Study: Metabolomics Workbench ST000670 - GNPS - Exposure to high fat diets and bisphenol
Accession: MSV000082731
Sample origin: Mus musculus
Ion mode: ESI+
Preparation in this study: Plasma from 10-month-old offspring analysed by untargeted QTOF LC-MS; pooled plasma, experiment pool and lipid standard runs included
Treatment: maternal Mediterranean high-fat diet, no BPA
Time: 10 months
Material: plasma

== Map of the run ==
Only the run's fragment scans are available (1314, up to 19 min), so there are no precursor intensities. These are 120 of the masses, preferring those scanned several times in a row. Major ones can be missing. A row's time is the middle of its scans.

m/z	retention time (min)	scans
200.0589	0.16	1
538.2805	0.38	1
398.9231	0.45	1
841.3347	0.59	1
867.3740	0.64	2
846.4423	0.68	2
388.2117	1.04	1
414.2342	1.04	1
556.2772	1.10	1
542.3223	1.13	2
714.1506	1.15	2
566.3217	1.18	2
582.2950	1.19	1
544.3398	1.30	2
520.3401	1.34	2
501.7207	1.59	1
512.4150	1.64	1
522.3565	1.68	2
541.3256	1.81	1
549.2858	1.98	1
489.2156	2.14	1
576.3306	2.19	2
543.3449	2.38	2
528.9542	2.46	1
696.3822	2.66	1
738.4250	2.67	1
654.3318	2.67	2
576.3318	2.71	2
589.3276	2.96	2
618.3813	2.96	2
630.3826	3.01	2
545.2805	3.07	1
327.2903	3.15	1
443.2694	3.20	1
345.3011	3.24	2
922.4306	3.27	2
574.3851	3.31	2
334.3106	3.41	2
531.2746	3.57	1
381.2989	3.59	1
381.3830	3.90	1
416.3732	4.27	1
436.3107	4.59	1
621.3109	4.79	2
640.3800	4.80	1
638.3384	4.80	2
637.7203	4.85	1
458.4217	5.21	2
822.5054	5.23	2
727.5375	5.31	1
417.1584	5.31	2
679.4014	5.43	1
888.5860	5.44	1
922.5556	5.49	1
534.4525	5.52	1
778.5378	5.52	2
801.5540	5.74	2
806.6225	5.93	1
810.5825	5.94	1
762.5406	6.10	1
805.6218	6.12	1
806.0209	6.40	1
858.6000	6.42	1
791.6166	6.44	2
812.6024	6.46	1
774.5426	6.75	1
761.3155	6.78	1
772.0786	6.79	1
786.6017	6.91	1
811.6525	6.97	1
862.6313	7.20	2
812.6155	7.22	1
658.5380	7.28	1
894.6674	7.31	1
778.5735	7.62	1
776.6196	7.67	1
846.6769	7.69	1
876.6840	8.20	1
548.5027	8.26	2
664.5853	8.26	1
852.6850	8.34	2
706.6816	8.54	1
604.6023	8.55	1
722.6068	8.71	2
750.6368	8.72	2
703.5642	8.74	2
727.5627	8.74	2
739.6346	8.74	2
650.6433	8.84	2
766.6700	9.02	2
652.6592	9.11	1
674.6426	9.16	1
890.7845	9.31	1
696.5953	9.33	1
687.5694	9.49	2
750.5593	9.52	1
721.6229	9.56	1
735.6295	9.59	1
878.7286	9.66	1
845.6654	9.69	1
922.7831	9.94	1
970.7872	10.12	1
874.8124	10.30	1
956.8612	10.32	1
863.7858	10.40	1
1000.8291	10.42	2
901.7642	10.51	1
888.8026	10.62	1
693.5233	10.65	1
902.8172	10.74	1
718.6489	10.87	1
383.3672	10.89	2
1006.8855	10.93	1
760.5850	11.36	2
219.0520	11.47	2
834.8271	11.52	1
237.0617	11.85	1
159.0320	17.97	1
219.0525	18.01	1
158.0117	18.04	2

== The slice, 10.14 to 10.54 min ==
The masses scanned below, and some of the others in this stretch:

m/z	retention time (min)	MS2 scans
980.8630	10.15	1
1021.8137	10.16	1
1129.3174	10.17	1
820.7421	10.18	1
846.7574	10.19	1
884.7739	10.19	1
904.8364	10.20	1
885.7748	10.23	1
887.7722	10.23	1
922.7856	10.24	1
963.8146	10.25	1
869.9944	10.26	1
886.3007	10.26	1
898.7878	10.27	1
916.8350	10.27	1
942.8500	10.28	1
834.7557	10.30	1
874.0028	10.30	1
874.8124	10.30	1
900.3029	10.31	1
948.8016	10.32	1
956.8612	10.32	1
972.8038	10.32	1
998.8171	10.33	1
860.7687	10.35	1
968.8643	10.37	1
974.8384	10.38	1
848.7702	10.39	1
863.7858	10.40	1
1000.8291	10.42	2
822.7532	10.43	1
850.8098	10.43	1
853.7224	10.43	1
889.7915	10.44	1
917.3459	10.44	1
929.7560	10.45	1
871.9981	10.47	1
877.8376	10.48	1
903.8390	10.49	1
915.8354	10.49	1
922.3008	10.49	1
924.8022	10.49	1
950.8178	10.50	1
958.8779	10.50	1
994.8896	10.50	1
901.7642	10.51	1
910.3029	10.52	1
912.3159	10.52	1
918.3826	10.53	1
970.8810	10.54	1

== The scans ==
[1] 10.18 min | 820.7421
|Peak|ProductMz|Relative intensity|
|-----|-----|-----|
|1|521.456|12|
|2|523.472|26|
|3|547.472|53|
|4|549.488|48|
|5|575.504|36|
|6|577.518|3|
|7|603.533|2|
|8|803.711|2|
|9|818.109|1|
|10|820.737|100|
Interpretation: Lipid: TG 48:2 (C51H94O6, [M+NH4]+). Only the total of carbons and double bonds is known.
Peak formulas, by exact mass: 521.456 = C33H61O4+; 523.472 = C33H63O4+; 547.472 = C35H63O4+; 549.488 = C35H65O4+; 575.504 = C37H67O4+; 577.518 = C37H69O4+; 820.737 = C51H98NO6+ precursor

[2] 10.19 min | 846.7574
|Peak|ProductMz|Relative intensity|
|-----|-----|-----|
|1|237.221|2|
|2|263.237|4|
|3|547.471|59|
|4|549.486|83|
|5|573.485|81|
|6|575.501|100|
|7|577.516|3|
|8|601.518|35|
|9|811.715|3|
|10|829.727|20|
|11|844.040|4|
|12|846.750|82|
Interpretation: Lipid: TG 50:3 (C53H96O6, [M+NH4]+). Only the total of carbons and double bonds is known.
Peak formulas, by exact mass: 263.237 = C18H31O+; 547.471 = C35H63O4+; 549.486 = C35H65O4+; 573.485 = C37H65O4+; 575.501 = C37H67O4+; 601.518 = C39H69O4+; 829.727 = C53H97O6+; 846.750 = C53H100NO6+ precursor

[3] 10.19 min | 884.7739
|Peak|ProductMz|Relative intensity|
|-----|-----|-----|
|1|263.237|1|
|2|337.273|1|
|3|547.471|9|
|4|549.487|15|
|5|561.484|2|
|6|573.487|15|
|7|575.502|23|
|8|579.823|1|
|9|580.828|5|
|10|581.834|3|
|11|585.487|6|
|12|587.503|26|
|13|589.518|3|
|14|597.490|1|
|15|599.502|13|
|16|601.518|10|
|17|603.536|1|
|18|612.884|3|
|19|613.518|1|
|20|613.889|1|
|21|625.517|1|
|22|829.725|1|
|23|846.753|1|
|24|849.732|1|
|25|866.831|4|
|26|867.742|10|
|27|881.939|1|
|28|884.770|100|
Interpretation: [M+NH4]+ of TG 53:5, C56H98O6 (rule-based lipid annotation).
Peak formulas, by exact mass: 263.237 = C18H31O+; 547.471 = C35H63O4+; 549.487 = C35H65O4+; 561.484 = C36H65O4+; 573.487 = C37H65O4+; 575.502 = C37H67O4+; 585.487 = C38H65O4+; 587.503 = C38H67O4+; 589.518 = C38H69O4+; 597.490 = C39H65O4+; 599.502 = C39H67O4+; 601.518 = C39H69O4+; 625.517 = C41H69O4+; 846.753 = C53H100NO6+; 867.742 = C56H99O6+; 884.770 = C56H102NO6+ precursor

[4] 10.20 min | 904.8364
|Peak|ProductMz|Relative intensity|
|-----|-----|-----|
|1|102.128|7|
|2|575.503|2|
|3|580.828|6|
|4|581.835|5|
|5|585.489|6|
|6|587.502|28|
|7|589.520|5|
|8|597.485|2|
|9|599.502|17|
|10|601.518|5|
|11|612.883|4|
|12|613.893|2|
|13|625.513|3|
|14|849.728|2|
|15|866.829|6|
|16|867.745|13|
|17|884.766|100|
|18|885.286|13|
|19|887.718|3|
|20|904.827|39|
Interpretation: The ion is C57H110NO6+. This scan alone may not settle the call.

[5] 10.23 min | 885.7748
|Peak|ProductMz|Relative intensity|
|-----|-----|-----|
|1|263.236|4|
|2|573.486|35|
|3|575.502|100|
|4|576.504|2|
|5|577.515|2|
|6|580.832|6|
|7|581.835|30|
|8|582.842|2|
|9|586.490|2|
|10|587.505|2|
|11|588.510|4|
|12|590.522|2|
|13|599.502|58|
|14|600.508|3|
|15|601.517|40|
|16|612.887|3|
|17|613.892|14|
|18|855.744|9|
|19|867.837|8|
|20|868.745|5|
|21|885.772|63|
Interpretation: Tentative composition C56H102NO6+.

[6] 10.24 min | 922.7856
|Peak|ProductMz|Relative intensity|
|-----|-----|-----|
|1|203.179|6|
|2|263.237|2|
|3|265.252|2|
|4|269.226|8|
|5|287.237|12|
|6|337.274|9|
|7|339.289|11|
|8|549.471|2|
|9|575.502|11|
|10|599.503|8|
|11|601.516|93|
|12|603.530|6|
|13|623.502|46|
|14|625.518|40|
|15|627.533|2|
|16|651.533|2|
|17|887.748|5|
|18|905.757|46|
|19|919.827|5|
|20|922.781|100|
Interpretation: Level 3: TG 56:7 | C59H100O6 | [M+NH4]+.
Peak formulas, by exact mass: 203.179 = C15H23+; 269.226 = C20H29+; 287.237 = C20H31O+; 337.274 = C21H37O3+; 339.289 = C21H39O3+; 575.502 = C37H67O4+; 599.503 = C39H67O4+; 601.516 = C39H69O4+; 623.502 = C41H67O4+; 625.518 = C41H69O4+; 887.748 = C59H99O5+; 905.757 = C59H101O6+; 922.781 = C59H104NO6+ precursor

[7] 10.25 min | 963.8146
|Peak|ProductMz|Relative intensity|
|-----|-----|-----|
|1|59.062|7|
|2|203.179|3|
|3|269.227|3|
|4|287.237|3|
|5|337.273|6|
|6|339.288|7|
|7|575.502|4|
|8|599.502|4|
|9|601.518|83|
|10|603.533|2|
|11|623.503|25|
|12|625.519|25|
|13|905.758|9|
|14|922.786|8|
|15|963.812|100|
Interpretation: The ion is C61H107N2O6+. Another ion of the same compound would help confirm this.
Peak formulas, by exact mass: 337.273 = C21H37O3+; 339.288 = C21H39O3+; 625.519 = C41H69O4+; 905.758 = C59H101O6+; 922.786 = C59H104NO6+; 963.812 = C61H107N2O6+ precursor

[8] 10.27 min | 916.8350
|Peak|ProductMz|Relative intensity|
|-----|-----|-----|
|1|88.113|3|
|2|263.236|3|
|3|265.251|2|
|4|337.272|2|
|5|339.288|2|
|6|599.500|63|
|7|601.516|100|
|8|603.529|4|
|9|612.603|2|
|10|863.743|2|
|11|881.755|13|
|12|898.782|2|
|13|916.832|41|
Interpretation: Tentative composition C58H110NO6+.
Peak formulas, by exact mass: 601.516 = C39H69O4+; 916.832 = C58H110NO6+ precursor

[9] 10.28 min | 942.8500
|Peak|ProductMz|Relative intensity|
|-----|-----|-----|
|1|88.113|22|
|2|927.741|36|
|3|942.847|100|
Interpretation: Tentative composition C60H112NO6+. This scan alone may not settle the call.

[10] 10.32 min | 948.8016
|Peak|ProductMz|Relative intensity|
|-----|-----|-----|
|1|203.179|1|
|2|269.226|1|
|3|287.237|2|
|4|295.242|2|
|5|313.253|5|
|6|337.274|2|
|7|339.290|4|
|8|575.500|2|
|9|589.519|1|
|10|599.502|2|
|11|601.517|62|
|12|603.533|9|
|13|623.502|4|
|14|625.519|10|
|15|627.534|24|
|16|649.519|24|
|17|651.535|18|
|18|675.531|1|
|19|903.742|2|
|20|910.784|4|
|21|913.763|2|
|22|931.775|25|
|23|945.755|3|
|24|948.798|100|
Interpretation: [M+NH4]+ of TG 58:8, C61H102O6 (rule-based lipid annotation). Only the total of carbons and double bonds is known.
Peak formulas, by exact mass: 313.253 = C22H33O+; 339.290 = C21H39O3+; 601.517 = C39H69O4+; 603.533 = C39H71O4+; 623.502 = C41H67O4+; 625.519 = C41H69O4+; 627.534 = C41H71O4+; 649.519 = C43H69O4+; 651.535 = C43H71O4+; 910.784 = C58H104NO6+; 931.775 = C61H103O6+; 948.798 = C61H106NO6+ precursor

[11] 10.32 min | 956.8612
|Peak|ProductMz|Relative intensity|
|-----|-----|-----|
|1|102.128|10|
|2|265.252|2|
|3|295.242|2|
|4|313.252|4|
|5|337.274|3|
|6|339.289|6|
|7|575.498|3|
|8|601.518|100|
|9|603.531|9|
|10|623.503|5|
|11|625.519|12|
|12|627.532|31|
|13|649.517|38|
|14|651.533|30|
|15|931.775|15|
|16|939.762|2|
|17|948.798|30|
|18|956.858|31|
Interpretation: Tentative composition C61H114NO6+.
Peak formulas, by exact mass: 339.289 = C21H39O3+; 601.518 = C39H69O4+; 603.531 = C39H71O4+; 627.532 = C41H71O4+; 956.858 = C61H114NO6+ precursor

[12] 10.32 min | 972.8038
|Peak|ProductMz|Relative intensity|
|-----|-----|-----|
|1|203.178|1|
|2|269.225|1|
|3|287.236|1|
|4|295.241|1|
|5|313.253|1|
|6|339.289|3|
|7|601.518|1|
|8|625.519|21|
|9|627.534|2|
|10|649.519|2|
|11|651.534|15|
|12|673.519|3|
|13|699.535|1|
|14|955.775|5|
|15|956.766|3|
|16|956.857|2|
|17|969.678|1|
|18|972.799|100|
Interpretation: triacylglycerol; TG 60:10; C63H102O6; [M+NH4]+.
Peak formulas, by exact mass: 313.253 = C22H33O+; 339.289 = C21H39O3+; 601.518 = C39H69O4+; 625.519 = C41H69O4+; 627.534 = C41H71O4+; 649.519 = C43H69O4+; 651.534 = C43H71O4+; 673.519 = C45H69O4+; 955.775 = C63H103O6+; 956.766 = C62H102NO6+; 972.799 = C63H106NO6+ precursor

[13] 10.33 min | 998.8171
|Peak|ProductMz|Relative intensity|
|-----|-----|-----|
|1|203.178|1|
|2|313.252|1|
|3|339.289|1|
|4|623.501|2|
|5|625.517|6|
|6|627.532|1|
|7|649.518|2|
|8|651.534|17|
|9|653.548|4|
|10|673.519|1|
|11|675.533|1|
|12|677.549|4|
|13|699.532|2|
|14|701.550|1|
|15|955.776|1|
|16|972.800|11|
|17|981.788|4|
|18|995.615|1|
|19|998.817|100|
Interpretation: The ion is C65H108NO6+. Likely class: Glycerolipids.
Peak formulas, by exact mass: 313.252 = C22H33O+; 339.289 = C21H39O3+; 623.501 = C41H67O4+; 625.517 = C41H69O4+; 649.518 = C43H69O4+; 651.534 = C43H71O4+; 653.548 = C43H73O4+; 673.519 = C45H69O4+; 675.533 = C45H71O4+; 677.549 = C45H73O4+; 699.532 = C47H71O4+; 701.550 = C47H73O4+; 955.776 = C63H103O6+; 972.800 = C63H106NO6+; 981.788 = C65H105O6+; 998.817 = C65H108NO6+ precursor

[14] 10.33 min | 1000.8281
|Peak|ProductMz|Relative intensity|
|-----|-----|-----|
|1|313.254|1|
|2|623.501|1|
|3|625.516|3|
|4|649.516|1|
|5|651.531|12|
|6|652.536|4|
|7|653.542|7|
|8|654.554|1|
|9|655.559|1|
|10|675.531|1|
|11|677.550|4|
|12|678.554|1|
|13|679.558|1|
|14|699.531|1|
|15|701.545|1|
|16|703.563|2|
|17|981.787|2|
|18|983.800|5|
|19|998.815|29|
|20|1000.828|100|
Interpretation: Tentative composition C65H108NO6+. Likely class: Glycerolipids. What was isolated is the M+2 isotope of that ion.

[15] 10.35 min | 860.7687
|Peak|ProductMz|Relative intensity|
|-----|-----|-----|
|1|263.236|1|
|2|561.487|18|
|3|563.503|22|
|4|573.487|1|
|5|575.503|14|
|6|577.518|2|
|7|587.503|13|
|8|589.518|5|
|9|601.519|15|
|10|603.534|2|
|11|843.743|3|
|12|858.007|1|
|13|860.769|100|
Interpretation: [M+NH4]+ of TG 51:3, C54H98O6 (rule-based lipid annotation). Sum composition; the individual chains are not resolved.
Peak formulas, by exact mass: 561.487 = C36H65O4+; 563.503 = C36H67O4+; 573.487 = C37H65O4+; 575.503 = C37H67O4+; 577.518 = C37H69O4+; 587.503 = C38H67O4+; 589.518 = C38H69O4+; 601.519 = C39H69O4+; 603.534 = C39H71O4+; 843.743 = C54H99O6+; 860.769 = C54H102NO6+ precursor

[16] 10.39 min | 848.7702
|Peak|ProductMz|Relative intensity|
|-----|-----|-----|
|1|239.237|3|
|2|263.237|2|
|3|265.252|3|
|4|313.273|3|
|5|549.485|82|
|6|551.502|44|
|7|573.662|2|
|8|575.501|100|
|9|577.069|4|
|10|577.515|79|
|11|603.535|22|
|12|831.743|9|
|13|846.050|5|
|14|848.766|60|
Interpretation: Level 3: TG 50:2 | C53H98O6 | [M+NH4]+. Only the total of carbons and double bonds is known.
Peak formulas, by exact mass: 549.485 = C35H65O4+; 551.502 = C35H67O4+; 575.501 = C37H67O4+; 577.515 = C37H69O4+; 603.535 = C39H71O4+; 831.743 = C53H99O6+; 848.766 = C53H102NO6+ precursor

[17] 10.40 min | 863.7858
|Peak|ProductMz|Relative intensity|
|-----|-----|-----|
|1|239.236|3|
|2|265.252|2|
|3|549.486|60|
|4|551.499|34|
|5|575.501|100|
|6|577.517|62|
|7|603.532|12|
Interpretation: Tentative composition C54H104NO6+.

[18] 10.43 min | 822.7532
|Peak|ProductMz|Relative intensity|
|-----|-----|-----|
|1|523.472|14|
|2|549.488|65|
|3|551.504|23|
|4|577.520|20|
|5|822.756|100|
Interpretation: Lipid: TG 48:1 (C51H96O6, [M+NH4]+). Sum composition; the individual chains are not resolved.
Peak formulas, by exact mass: 523.472 = C33H63O4+; 549.488 = C35H65O4+; 551.504 = C35H67O4+; 577.520 = C37H69O4+; 822.756 = C51H100NO6+ precursor

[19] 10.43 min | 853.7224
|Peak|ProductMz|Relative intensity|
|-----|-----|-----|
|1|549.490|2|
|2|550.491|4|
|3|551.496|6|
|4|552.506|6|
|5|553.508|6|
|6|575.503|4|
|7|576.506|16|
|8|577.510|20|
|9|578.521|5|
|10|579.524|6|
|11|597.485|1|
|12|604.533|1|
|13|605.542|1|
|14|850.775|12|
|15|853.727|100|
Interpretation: Comes out with scan 16, and the two masses fit one molecule, C53H98O6, as [M+NH4]+ there and [M+Na]+ here. That would make the ion C53H98NaO6+.

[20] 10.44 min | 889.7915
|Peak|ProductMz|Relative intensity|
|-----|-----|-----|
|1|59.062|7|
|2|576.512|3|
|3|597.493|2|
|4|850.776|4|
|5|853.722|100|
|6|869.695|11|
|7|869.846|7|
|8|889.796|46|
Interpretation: Tentative composition C55H105N2O6+. Another ion of the same compound would help confirm this. Some main peaks are unassigned, so the spectrum may be mixed.

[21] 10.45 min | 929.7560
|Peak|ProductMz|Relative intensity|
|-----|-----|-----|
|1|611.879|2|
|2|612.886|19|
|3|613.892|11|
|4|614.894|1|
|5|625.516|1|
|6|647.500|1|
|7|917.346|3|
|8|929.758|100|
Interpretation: Tentative composition C61H101O6+. This scan alone may not settle the call.

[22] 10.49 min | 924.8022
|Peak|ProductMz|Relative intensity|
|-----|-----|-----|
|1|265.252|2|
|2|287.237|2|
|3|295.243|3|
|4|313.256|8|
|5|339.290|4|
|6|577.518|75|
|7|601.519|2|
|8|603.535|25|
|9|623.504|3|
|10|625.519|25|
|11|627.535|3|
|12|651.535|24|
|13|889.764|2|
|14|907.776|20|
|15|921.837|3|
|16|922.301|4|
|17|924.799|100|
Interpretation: Lipid: TG 56:6 (C59H102O6, [M+NH4]+). Only the total of carbons and double bonds is known.
Peak formulas, by exact mass: 295.243 = C22H31+; 339.290 = C21H39O3+; 577.518 = C37H69O4+; 603.535 = C39H71O4+; 625.519 = C41H69O4+; 651.535 = C43H71O4+; 907.776 = C59H103O6+; 924.799 = C59H106NO6+ precursor

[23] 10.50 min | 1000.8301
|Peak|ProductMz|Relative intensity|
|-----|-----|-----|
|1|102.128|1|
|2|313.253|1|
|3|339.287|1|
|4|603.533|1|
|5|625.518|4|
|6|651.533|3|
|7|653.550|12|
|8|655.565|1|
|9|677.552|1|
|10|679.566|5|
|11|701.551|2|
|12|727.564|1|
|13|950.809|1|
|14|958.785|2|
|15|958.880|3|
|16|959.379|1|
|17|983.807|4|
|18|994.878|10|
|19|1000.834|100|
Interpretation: The ion is C65H110NO6+. Likely class: Glycerolipids.
Peak formulas, by exact mass: 313.253 = C22H33O+; 603.533 = C39H71O4+; 625.518 = C41H69O4+; 651.533 = C43H71O4+; 653.550 = C43H73O4+; 655.565 = C43H75O4+; 677.552 = C45H73O4+; 679.566 = C45H75O4+; 701.551 = C47H73O4+; 727.564 = C49H75O4+; 958.785 = C62H104NO6+; 983.807 = C65H107O6+; 1000.834 = C65H110NO6+ precursor

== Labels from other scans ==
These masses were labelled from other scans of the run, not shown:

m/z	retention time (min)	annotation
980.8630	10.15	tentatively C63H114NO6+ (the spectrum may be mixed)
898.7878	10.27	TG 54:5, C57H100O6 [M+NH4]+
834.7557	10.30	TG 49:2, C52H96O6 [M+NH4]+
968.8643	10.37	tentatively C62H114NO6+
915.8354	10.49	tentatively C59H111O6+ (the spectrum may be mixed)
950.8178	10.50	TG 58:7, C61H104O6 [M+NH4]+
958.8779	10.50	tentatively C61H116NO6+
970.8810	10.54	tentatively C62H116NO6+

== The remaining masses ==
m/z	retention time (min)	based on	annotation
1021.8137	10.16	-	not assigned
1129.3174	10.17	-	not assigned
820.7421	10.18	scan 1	TG 48:2, C51H94O6 [M+NH4]+
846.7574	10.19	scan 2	TG 50:3, C53H96O6 [M+NH4]+
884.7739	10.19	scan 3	TG 53:5, C56H98O6 [M+NH4]+
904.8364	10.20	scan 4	probably C57H110NO6+
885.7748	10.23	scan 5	perhaps an isotope peak of C56H102NO6+
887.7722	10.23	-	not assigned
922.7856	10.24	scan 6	TG 56:7, C59H100O6 [M+NH4]+
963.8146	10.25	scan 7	probably C61H107N2O6+
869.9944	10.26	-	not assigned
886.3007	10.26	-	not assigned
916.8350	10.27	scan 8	tentatively C58H110NO6+
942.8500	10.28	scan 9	tentatively C60H112NO6+
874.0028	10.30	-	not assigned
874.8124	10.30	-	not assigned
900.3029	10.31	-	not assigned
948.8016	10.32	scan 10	TG 58:8, C61H102O6 [M+NH4]+
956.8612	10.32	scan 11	tentatively C61H114NO6+
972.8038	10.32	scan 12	TG 60:10, C63H102O6 [M+NH4]+
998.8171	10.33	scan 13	C65H108NO6+
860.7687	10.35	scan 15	TG 51:3, C54H98O6 [M+NH4]+
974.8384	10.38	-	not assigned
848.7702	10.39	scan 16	TG 50:2, C53H98O6 [M+NH4]+
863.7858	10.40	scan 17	perhaps an isotope peak of C54H104NO6+
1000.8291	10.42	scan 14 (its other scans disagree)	perhaps an isotope peak of C65H108NO6+
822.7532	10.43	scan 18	TG 48:1, C51H96O6 [M+NH4]+
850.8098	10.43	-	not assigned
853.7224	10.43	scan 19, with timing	probably [M+Na]+ of the molecule that gives 848.7702 (TG 50:2)
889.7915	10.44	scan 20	tentatively C55H105N2O6+ (the spectrum may be mixed)
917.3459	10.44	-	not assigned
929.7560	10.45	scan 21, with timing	tentatively C61H101O6+, though it may just be [M+Na]+ of the molecule that gives 924.8022 (TG 56:6)
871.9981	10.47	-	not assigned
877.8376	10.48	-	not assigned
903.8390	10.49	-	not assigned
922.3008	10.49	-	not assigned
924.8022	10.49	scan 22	TG 56:6, C59H102O6 [M+NH4]+
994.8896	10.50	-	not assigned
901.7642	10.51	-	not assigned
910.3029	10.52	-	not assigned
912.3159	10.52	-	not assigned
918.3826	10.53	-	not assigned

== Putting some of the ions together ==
- At 10.39 min, 2 masses probably come from one molecule, TG 50:2 (C53H98O6): 848.7702 [M+NH4]+ and 853.7224 [M+Na]+.